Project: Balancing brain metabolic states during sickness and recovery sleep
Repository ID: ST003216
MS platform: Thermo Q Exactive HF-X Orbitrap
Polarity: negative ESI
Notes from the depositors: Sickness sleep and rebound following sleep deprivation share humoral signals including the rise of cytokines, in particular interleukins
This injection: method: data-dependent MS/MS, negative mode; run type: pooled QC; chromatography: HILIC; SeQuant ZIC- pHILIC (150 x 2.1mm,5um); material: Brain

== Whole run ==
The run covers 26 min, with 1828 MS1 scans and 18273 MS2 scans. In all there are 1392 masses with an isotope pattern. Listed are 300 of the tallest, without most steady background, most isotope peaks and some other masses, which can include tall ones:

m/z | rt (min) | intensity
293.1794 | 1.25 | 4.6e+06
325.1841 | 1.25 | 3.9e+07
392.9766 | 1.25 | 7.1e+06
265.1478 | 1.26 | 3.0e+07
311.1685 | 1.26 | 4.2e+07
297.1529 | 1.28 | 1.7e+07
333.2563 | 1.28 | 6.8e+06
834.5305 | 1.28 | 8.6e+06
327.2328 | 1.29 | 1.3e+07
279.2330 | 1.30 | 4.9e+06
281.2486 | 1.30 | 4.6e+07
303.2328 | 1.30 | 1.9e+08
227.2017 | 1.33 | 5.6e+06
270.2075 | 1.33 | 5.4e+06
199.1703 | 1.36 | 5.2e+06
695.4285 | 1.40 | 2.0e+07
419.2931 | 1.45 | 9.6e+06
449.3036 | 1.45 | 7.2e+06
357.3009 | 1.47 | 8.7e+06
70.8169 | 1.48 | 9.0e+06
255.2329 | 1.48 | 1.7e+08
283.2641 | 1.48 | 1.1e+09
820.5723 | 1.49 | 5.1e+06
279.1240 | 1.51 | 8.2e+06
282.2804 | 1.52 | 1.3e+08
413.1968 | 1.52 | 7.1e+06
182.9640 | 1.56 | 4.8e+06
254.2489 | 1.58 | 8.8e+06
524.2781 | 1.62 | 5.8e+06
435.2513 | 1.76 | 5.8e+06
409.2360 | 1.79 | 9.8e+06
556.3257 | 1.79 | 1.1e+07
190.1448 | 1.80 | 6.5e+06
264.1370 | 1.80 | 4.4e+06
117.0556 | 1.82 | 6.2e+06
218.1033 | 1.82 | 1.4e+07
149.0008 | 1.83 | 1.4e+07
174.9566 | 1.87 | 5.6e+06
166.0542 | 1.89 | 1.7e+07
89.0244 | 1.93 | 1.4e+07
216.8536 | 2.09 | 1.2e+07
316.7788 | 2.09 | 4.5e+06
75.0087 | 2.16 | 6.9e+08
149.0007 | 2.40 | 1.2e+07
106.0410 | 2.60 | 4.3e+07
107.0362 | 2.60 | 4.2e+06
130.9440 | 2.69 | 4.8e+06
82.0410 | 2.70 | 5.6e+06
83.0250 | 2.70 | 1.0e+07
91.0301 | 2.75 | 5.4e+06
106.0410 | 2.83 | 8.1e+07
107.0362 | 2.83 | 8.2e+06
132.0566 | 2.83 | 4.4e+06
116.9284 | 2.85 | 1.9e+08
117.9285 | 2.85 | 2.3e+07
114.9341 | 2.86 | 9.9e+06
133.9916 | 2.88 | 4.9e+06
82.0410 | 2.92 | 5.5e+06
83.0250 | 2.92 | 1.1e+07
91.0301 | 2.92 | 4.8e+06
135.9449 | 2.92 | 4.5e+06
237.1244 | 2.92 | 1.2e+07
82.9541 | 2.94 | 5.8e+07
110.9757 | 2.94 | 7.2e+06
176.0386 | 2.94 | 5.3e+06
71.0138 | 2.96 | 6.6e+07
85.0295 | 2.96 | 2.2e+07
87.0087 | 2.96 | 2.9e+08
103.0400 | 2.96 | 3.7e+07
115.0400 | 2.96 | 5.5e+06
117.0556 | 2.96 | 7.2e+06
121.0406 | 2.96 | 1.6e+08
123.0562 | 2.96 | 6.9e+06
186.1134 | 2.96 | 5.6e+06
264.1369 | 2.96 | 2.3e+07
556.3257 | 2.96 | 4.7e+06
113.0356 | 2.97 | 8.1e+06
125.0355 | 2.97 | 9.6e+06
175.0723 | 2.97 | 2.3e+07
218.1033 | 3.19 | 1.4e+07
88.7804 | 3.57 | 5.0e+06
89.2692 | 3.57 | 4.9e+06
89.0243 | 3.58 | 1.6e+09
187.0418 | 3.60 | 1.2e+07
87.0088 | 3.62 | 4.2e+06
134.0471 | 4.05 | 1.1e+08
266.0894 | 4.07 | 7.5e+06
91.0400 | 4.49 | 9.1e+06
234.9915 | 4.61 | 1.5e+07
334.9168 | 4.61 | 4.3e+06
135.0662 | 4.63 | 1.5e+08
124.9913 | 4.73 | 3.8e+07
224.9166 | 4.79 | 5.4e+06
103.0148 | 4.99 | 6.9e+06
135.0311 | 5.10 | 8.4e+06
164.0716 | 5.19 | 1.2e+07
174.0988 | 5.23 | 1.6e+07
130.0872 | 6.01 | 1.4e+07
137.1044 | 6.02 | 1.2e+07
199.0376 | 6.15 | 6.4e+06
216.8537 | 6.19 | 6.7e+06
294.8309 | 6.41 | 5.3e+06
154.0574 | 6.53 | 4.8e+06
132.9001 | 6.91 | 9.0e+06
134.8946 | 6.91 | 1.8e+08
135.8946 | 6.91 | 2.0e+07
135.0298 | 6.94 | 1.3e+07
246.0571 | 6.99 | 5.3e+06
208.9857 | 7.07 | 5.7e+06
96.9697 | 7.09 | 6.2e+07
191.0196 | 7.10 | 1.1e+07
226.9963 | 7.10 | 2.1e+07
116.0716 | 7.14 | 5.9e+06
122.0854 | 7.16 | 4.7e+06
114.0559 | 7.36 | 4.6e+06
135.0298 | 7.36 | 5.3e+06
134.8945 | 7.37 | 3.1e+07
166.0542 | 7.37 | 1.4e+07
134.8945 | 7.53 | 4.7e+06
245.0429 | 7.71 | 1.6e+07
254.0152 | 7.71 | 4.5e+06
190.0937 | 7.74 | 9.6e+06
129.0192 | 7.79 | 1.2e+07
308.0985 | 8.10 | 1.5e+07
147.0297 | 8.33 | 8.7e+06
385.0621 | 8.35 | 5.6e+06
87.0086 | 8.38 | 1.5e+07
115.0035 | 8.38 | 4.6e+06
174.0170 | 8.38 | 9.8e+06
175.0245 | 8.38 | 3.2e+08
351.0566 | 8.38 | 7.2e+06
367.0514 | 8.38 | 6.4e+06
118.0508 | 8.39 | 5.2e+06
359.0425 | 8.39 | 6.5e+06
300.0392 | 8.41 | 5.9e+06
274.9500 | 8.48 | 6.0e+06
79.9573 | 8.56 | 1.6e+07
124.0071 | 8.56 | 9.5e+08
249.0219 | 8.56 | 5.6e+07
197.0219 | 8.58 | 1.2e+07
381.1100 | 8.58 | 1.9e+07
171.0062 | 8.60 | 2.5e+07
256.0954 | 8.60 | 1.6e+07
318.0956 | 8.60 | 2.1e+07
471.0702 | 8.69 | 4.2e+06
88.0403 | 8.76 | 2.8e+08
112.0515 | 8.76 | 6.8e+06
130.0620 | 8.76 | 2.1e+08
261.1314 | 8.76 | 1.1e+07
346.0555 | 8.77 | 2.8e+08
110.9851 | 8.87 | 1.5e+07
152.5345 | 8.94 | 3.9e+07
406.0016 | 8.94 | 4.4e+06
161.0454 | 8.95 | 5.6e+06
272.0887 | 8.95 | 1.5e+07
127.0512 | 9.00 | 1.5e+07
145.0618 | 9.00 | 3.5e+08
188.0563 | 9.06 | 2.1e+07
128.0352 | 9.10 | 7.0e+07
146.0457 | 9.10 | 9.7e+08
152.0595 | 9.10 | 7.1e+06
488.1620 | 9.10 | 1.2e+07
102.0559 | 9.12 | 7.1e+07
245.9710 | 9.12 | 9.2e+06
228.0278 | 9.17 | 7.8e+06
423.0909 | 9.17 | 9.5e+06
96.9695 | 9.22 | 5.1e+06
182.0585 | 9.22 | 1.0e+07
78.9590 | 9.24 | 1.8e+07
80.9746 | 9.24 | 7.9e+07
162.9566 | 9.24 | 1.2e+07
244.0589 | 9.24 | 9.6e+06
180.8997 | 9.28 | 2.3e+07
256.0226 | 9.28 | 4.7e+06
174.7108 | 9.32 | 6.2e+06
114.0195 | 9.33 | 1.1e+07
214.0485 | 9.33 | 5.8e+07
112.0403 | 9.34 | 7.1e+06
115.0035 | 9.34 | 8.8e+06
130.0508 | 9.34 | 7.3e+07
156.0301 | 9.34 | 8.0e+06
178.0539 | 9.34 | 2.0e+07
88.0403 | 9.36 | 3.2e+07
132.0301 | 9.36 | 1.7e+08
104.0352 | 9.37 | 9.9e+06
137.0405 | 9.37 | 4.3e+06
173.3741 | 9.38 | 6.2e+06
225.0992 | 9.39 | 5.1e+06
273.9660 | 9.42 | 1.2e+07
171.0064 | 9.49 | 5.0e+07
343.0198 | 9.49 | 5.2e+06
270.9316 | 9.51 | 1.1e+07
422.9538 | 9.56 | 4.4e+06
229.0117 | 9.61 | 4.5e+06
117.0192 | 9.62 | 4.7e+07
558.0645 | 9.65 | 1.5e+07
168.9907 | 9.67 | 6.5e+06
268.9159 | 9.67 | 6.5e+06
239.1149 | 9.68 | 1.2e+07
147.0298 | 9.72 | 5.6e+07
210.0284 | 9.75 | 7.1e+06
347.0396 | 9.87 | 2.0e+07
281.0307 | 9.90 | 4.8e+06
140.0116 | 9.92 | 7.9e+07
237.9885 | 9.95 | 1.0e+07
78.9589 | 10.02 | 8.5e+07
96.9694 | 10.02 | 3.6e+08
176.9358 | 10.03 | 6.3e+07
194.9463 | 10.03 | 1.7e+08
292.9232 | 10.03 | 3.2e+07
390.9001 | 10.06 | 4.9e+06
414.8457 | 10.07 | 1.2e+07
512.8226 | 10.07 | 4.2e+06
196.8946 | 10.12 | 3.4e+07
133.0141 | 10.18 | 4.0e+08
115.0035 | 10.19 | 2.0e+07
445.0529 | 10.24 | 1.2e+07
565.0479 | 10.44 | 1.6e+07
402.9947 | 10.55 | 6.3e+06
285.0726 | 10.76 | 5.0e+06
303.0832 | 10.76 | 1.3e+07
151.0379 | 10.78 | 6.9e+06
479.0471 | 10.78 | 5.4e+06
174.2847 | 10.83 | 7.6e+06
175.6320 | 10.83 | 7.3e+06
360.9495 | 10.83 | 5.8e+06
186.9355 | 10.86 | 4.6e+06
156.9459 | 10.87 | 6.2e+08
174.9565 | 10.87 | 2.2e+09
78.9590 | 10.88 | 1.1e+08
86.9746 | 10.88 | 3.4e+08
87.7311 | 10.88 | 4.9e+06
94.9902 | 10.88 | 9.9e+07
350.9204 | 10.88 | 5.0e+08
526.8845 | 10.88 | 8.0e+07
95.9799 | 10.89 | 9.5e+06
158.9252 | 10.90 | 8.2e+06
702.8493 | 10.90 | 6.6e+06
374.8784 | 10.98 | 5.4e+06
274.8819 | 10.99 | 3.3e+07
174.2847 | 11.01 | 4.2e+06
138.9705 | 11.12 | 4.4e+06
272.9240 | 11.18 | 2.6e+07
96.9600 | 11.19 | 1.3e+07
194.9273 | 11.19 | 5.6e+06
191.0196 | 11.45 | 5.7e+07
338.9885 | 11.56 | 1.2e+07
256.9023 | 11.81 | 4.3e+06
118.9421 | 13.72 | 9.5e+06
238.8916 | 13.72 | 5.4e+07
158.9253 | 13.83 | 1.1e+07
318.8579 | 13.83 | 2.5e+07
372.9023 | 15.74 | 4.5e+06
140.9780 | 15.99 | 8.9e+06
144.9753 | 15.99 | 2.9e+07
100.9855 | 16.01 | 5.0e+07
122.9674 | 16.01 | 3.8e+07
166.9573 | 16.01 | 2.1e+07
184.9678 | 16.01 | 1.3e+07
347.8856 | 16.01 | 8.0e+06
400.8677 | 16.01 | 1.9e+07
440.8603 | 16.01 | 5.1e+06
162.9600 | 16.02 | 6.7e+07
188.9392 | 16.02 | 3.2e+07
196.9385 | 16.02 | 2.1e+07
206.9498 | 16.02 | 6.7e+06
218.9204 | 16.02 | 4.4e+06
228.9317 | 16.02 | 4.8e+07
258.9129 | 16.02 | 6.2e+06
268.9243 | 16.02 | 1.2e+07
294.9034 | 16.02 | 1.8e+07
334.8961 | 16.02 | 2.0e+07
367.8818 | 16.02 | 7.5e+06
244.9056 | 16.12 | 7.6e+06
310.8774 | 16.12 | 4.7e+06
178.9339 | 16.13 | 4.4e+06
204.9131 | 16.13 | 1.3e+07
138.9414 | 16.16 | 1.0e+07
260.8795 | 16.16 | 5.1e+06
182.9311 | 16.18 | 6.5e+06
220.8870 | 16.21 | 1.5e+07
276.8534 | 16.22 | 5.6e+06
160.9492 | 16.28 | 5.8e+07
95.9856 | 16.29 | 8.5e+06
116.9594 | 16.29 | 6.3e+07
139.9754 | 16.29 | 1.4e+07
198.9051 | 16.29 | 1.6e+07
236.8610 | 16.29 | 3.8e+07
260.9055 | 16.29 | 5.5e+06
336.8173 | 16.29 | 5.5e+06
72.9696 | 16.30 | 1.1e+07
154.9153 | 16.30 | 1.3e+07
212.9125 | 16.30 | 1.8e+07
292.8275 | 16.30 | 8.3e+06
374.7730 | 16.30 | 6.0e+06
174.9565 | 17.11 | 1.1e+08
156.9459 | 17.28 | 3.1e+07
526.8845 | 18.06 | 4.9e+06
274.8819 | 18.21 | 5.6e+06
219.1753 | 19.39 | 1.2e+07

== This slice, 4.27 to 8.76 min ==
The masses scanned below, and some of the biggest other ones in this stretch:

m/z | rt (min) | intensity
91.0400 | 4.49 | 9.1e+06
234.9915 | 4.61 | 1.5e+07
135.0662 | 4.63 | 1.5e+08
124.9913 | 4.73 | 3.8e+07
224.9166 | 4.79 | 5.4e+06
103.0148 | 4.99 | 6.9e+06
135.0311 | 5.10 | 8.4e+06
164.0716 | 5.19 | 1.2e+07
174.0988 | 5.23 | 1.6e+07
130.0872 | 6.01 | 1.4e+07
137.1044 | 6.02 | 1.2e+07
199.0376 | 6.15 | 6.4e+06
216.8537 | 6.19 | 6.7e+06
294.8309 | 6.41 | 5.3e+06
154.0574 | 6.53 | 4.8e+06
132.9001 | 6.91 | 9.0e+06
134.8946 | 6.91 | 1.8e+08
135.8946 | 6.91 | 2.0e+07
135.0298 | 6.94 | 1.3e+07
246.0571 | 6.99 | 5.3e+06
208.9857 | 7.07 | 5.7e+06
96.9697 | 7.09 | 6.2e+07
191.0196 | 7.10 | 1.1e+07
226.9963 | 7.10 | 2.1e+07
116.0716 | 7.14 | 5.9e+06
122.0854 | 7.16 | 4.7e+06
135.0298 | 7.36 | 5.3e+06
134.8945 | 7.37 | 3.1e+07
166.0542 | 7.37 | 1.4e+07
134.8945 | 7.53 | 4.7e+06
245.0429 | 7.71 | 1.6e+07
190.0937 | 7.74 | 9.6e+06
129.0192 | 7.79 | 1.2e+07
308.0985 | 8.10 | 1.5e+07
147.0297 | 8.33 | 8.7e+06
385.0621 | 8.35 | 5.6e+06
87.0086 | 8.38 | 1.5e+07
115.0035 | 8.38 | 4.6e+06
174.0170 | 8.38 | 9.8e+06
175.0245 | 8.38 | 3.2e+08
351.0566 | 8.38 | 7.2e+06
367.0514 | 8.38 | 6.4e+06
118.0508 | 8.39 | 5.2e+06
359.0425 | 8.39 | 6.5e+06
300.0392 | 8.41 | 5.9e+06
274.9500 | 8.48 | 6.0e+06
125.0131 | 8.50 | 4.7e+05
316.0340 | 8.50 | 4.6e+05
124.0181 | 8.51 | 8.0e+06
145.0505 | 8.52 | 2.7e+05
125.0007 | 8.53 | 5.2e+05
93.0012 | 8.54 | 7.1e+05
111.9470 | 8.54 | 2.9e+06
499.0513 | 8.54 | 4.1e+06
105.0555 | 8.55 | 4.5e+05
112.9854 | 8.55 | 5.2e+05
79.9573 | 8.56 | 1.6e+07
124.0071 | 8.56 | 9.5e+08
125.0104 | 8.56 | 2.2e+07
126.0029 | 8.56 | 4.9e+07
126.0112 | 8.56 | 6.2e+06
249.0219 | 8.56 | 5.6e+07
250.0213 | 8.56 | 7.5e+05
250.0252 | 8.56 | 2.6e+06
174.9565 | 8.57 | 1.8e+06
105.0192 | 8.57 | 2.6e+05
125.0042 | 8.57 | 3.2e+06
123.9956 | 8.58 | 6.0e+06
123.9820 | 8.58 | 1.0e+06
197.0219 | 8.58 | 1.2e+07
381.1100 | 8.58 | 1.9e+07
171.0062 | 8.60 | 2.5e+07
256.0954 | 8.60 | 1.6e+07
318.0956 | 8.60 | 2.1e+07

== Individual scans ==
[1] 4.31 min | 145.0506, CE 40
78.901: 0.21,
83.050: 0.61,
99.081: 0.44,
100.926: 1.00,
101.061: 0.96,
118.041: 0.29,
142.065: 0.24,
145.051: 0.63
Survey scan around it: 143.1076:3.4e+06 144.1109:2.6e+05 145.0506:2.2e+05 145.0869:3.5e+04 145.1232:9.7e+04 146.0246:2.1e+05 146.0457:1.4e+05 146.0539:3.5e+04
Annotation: Ion formula C6H9O4-; adduct and structure open.

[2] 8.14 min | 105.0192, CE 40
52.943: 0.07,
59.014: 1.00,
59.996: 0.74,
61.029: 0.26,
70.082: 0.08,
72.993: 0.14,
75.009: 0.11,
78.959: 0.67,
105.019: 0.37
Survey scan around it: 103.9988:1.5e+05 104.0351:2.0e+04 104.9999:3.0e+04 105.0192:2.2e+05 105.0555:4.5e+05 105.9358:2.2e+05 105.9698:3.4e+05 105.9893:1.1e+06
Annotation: Ion formula C3H5O4-; adduct and structure open.
Peaks: m/z 105.019 C3H5O4- precursor; m/z 75.009 C2H3O3- (loss of CH2O); m/z 72.993 C2HO3- (loss of CH4O); m/z 61.029 C2H5O2- (loss of CO2); m/z 59.014 C2H3O2- (loss of CH2O2)

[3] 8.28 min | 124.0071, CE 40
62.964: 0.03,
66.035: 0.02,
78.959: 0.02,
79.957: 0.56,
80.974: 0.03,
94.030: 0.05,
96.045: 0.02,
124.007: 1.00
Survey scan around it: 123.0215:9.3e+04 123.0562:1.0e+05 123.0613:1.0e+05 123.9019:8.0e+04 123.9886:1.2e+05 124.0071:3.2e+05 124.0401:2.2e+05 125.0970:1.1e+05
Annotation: [M-H]- of C2H7NO3S; best candidate, uncertain: Taurine, NCCS(=O)(=O)O. The spectrum may be mixed.
Structure candidates for C2H7NO3S [M-H]-, most likely first: 52% Taurine, NCCS(=O)(=O)O; 9% dimethylsulfamic acid, CN(C)S(=O)(=O)O; 39% not listed

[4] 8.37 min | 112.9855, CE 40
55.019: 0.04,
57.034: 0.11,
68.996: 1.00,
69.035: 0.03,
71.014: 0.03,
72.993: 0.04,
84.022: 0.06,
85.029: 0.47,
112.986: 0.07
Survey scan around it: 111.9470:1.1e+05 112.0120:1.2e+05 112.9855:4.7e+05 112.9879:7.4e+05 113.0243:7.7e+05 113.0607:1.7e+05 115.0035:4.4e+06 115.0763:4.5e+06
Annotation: [M-H]- of C2HF3O2; best candidate, uncertain: Trifluoroacetic acid, O=C(O)C(F)(F)F. This spectrum alone may not be enough to confirm it. The spectrum may be mixed.
Structure candidates for C2HF3O2 [M-H]-, most likely first: 58% Trifluoroacetic acid, O=C(O)C(F)(F)F; 42% not listed
Peaks: m/z 112.986 C2F3O2- precursor; m/z 68.996 CF3- (loss of CO2)

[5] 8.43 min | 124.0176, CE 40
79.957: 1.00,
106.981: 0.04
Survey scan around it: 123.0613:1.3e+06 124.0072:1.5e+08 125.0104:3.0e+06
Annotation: Reads as inorganic or metal-containing ion. The spectrum may be mixed.

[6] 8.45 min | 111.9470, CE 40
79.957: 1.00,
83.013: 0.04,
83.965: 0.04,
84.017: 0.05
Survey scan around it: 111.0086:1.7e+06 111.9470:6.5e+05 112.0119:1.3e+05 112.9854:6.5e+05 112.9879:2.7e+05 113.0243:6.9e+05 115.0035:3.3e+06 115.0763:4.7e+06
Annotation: Reads as inorganic or metal-containing ion.

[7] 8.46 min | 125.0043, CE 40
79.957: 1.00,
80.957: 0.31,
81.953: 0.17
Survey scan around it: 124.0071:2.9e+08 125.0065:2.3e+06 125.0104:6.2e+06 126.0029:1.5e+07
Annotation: Reads as inorganic or metal-containing ion. The spectrum may be mixed.

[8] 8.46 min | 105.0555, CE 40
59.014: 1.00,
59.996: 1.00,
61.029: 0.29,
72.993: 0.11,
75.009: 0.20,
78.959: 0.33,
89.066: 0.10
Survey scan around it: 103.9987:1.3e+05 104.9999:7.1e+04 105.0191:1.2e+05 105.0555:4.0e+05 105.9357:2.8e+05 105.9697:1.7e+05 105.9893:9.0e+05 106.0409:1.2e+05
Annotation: [M-H]- of C4H10O3; a weak lead is Diethylene glycol, OCCOCCO or something close to it. Likely class: Organooxygen compounds.
Structure candidates for C4H10O3 [M-H]-, most likely first: 48% Diethylene glycol, OCCOCCO; 52% not listed
Peaks: m/z 75.009 C2H3O3- (loss of C2H6); m/z 61.029 C2H5O2- (loss of C2H4O); m/z 59.014 C2H3O2- (loss of C2H6O)

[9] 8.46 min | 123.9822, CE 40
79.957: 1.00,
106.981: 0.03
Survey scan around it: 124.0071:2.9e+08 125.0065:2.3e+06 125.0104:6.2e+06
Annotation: Reads as inorganic or metal-containing ion. The spectrum may be mixed.

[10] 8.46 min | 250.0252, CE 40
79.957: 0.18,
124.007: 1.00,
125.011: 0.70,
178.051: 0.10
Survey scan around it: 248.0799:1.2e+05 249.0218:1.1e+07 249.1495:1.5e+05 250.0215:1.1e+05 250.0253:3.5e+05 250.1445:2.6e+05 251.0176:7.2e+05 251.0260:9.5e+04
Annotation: Ion formula probably C4H13N2O6S2-. What was isolated is the M+1 isotope of that ion. The spectrum may be mixed.

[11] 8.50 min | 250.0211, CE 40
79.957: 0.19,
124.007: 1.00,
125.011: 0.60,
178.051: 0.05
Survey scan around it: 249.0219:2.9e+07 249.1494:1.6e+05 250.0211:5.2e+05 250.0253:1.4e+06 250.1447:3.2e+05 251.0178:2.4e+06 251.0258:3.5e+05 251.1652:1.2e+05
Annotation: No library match. Formula: undetermined. The spectrum may be mixed.

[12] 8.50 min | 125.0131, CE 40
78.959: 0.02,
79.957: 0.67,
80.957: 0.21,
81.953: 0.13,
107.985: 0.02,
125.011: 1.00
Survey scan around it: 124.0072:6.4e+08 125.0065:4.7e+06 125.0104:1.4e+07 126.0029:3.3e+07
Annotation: Reads as inorganic or metal-containing ion.

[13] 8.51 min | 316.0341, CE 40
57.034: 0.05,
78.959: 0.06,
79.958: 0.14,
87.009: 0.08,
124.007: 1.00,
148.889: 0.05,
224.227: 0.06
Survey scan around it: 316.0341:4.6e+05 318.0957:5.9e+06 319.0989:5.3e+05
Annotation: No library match. Ranked ion formulas (unconfirmed): C8H14NO10S- 0.21; C10H11N3O7P- 0.10.

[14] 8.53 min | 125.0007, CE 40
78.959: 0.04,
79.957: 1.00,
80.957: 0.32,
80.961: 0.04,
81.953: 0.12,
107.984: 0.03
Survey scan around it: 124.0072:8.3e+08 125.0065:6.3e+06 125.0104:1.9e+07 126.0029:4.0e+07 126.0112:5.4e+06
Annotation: Reads as inorganic or metal-containing ion. The spectrum may be mixed.

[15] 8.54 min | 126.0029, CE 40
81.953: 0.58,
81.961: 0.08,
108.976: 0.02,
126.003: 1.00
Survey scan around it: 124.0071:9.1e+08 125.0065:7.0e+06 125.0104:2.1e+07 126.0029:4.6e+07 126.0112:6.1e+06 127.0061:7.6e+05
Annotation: Reads as inorganic or metal-containing ion.

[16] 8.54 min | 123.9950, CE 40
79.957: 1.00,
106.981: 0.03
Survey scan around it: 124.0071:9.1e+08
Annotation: Reads as inorganic or metal-containing ion. The spectrum may be mixed.

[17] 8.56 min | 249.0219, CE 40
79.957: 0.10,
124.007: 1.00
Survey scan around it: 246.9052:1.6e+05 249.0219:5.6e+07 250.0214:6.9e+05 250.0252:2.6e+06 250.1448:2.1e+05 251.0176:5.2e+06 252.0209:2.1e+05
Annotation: This mass peaks at the same time as that of scan 3, and the two masses fit one molecule, C2H7NO3S, as [M-H]- there and [2M-H]- here. That would make the ion C4H13N2O6S2-.
Peaks: m/z 124.007 C2H6NO3S-

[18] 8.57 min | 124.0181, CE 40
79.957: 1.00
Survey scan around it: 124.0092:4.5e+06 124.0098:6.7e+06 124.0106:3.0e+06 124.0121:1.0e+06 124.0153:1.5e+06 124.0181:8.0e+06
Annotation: Reads as inorganic or metal-containing ion. The spectrum may be mixed.

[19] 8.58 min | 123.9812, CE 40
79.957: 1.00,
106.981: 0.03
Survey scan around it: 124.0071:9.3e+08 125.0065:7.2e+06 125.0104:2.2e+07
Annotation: Reads as inorganic or metal-containing ion. The spectrum may be mixed.

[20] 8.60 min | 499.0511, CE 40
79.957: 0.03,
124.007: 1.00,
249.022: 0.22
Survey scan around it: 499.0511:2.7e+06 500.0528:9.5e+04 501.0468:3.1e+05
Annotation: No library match. Ranked ion formulas (unconfirmed): C15H19N2O15S- 0.22.

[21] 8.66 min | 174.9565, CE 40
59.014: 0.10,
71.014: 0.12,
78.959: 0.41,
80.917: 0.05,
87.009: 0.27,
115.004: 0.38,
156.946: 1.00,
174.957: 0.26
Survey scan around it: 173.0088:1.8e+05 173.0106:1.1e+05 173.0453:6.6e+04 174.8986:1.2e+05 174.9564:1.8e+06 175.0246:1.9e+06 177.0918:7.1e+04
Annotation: [M-H]- of CH6O6P2, probably Medronic acid, O=P(O)(O)CP(=O)(O)O. Likely class: Organic phosphonic acids and derivatives. The spectrum may be mixed.
Structure candidates for CH6O6P2 [M-H]-, most likely first: 70% Medronic acid, O=P(O)(O)CP(=O)(O)O; 4% [hydroxy(hydroxymethyl)phosphoryl]phosphonic acid, O=P(O)(O)P(=O)(O)CO; 26% not listed
Peaks: m/z 174.957 CH5O6P2- precursor; m/z 156.946 CH3O5P2- (loss of H2O); m/z 78.959 O3P- metaphosphate

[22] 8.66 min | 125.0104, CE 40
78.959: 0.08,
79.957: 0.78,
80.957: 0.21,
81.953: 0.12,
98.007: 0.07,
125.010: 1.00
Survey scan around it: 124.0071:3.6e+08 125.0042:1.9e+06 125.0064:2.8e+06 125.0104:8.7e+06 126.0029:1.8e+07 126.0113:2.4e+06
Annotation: [M-H]- of C2H7NO3S, probably Taurine, NCCS(=O)(=O)O. What was isolated is the M+1 isotope of that ion.

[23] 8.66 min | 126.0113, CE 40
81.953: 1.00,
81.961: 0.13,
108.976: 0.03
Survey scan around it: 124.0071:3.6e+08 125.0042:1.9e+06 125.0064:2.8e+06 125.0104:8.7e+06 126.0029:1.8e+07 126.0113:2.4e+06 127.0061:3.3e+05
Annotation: Reads as inorganic or metal-containing ion. The spectrum may be mixed.

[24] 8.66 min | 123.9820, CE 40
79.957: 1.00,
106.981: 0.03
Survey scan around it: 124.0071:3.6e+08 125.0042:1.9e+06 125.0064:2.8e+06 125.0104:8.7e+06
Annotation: Reads as inorganic or metal-containing ion. The spectrum may be mixed.

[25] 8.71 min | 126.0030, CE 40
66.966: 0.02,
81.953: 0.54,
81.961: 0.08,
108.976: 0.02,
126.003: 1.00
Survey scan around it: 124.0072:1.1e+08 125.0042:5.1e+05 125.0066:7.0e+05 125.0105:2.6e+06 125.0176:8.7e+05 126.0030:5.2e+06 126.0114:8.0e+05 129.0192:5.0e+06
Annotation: Reads as inorganic or metal-containing ion.

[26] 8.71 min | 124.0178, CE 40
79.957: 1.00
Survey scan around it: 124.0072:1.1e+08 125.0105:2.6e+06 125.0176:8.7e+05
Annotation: Reads as inorganic or metal-containing ion. The spectrum may be mixed.

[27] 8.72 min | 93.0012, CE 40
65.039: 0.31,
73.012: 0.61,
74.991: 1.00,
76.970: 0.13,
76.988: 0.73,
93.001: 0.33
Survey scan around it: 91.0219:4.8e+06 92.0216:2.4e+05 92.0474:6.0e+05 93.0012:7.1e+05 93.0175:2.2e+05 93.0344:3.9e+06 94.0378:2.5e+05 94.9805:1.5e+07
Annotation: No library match. Formula: undetermined. Losses from the precursor: H2O to 74.991. The spectrum may be mixed.

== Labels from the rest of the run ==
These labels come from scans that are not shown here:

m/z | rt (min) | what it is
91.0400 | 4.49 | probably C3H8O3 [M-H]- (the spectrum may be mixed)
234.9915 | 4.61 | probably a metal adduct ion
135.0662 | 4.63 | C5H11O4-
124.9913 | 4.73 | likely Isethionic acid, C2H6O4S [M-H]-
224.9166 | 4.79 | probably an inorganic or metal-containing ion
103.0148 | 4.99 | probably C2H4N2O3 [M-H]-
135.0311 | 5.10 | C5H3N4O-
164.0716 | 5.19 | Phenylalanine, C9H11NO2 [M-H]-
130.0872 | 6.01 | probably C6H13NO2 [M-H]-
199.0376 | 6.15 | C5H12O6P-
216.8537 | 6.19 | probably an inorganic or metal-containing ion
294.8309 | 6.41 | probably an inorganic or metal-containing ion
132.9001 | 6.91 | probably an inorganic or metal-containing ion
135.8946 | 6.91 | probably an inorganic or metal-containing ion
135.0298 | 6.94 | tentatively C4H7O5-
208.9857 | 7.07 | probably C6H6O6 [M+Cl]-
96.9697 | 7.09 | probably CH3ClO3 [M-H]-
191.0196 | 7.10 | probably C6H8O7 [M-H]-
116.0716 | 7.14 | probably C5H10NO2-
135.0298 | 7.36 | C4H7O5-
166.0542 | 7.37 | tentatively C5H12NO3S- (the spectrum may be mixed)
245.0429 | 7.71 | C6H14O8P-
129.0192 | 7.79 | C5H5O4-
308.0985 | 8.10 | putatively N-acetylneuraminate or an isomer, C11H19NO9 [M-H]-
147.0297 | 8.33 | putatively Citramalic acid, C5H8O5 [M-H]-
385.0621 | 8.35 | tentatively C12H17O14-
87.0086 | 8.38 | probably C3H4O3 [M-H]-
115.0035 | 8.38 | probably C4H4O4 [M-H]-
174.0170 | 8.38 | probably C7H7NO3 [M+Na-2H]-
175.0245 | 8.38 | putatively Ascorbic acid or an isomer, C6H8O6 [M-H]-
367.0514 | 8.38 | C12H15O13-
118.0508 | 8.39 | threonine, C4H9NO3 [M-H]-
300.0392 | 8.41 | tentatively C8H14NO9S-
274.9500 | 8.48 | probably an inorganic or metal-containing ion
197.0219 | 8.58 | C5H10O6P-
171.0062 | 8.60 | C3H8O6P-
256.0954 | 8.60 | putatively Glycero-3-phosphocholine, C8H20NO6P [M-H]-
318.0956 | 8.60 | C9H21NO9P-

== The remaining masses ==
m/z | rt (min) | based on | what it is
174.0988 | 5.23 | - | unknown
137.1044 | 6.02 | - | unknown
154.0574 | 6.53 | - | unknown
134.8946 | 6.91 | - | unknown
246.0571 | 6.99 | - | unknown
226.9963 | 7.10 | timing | probably [M+Cl]- of the molecule that gives 191.0196 (C6H8O7)
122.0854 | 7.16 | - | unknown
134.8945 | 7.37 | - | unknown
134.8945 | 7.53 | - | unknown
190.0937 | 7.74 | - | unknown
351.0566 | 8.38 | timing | probably [2M-H]- of the molecule that gives 175.0245 (putatively Ascorbic acid or an isomer)
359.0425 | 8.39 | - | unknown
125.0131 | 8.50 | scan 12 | probably an inorganic or metal-containing ion
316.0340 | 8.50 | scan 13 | unknown
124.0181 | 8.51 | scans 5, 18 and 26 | probably an inorganic or metal-containing ion
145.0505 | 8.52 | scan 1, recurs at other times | probably C6H9O4- (perhaps background, or a peak's tail)
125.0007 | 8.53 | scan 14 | probably an inorganic or metal-containing ion
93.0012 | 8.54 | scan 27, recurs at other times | unknown (perhaps background, or a peak's tail)
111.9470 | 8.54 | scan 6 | probably an inorganic or metal-containing ion
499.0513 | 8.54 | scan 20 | unknown
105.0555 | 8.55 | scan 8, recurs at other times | tentatively Diethylene glycol or an isomer, C4H10O3 [M-H]-, usually a lab contaminant (perhaps background, or a peak's tail)
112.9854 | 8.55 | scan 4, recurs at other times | tentatively Trifluoroacetic acid, C2HF3O2 [M-H]- (the spectrum may be mixed), usually a lab contaminant (perhaps background, or a peak's tail)
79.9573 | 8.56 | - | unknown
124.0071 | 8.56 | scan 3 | tentatively Taurine, C2H7NO3S [M-H]- (the spectrum may be mixed)
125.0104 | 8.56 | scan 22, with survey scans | probably an isotope peak of 124.0071
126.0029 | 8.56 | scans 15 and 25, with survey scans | probably an isotope peak of 124.0071
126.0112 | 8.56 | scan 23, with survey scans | probably an isotope peak of 124.0071
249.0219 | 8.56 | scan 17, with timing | probably [2M-H]- of the molecule that gives 124.0071 (tentatively Taurine)
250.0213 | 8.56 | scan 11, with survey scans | probably an isotope peak of 249.0219
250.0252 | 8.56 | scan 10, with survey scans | probably an isotope peak of 249.0219
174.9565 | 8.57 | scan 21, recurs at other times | likely Medronic acid, CH6O6P2 [M-H]- (the spectrum may be mixed) (perhaps background, or a peak's tail)
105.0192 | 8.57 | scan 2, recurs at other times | C3H5O4- (perhaps background, or a peak's tail)
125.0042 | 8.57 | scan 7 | probably an inorganic or metal-containing ion
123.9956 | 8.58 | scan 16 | probably an inorganic or metal-containing ion
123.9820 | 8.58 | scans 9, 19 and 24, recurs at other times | probably an inorganic or metal-containing ion (perhaps background, or a peak's tail)
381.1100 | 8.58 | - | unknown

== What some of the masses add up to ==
- At 7.10 min, 2 masses probably come from one molecule, C6H8O7: 191.0196 [M-H]- and 226.9963 [M+Cl]-.
- At 8.38 min, 2 masses probably come from one molecule, putatively Ascorbic acid or an isomer (C6H8O6): 175.0245 [M-H]- and 351.0566 [2M-H]-.
- At 8.56 min, 2 masses probably come from one molecule, tentatively Taurine (C2H7NO3S): 124.0071 [M-H]- and 249.0219 [2M-H]-.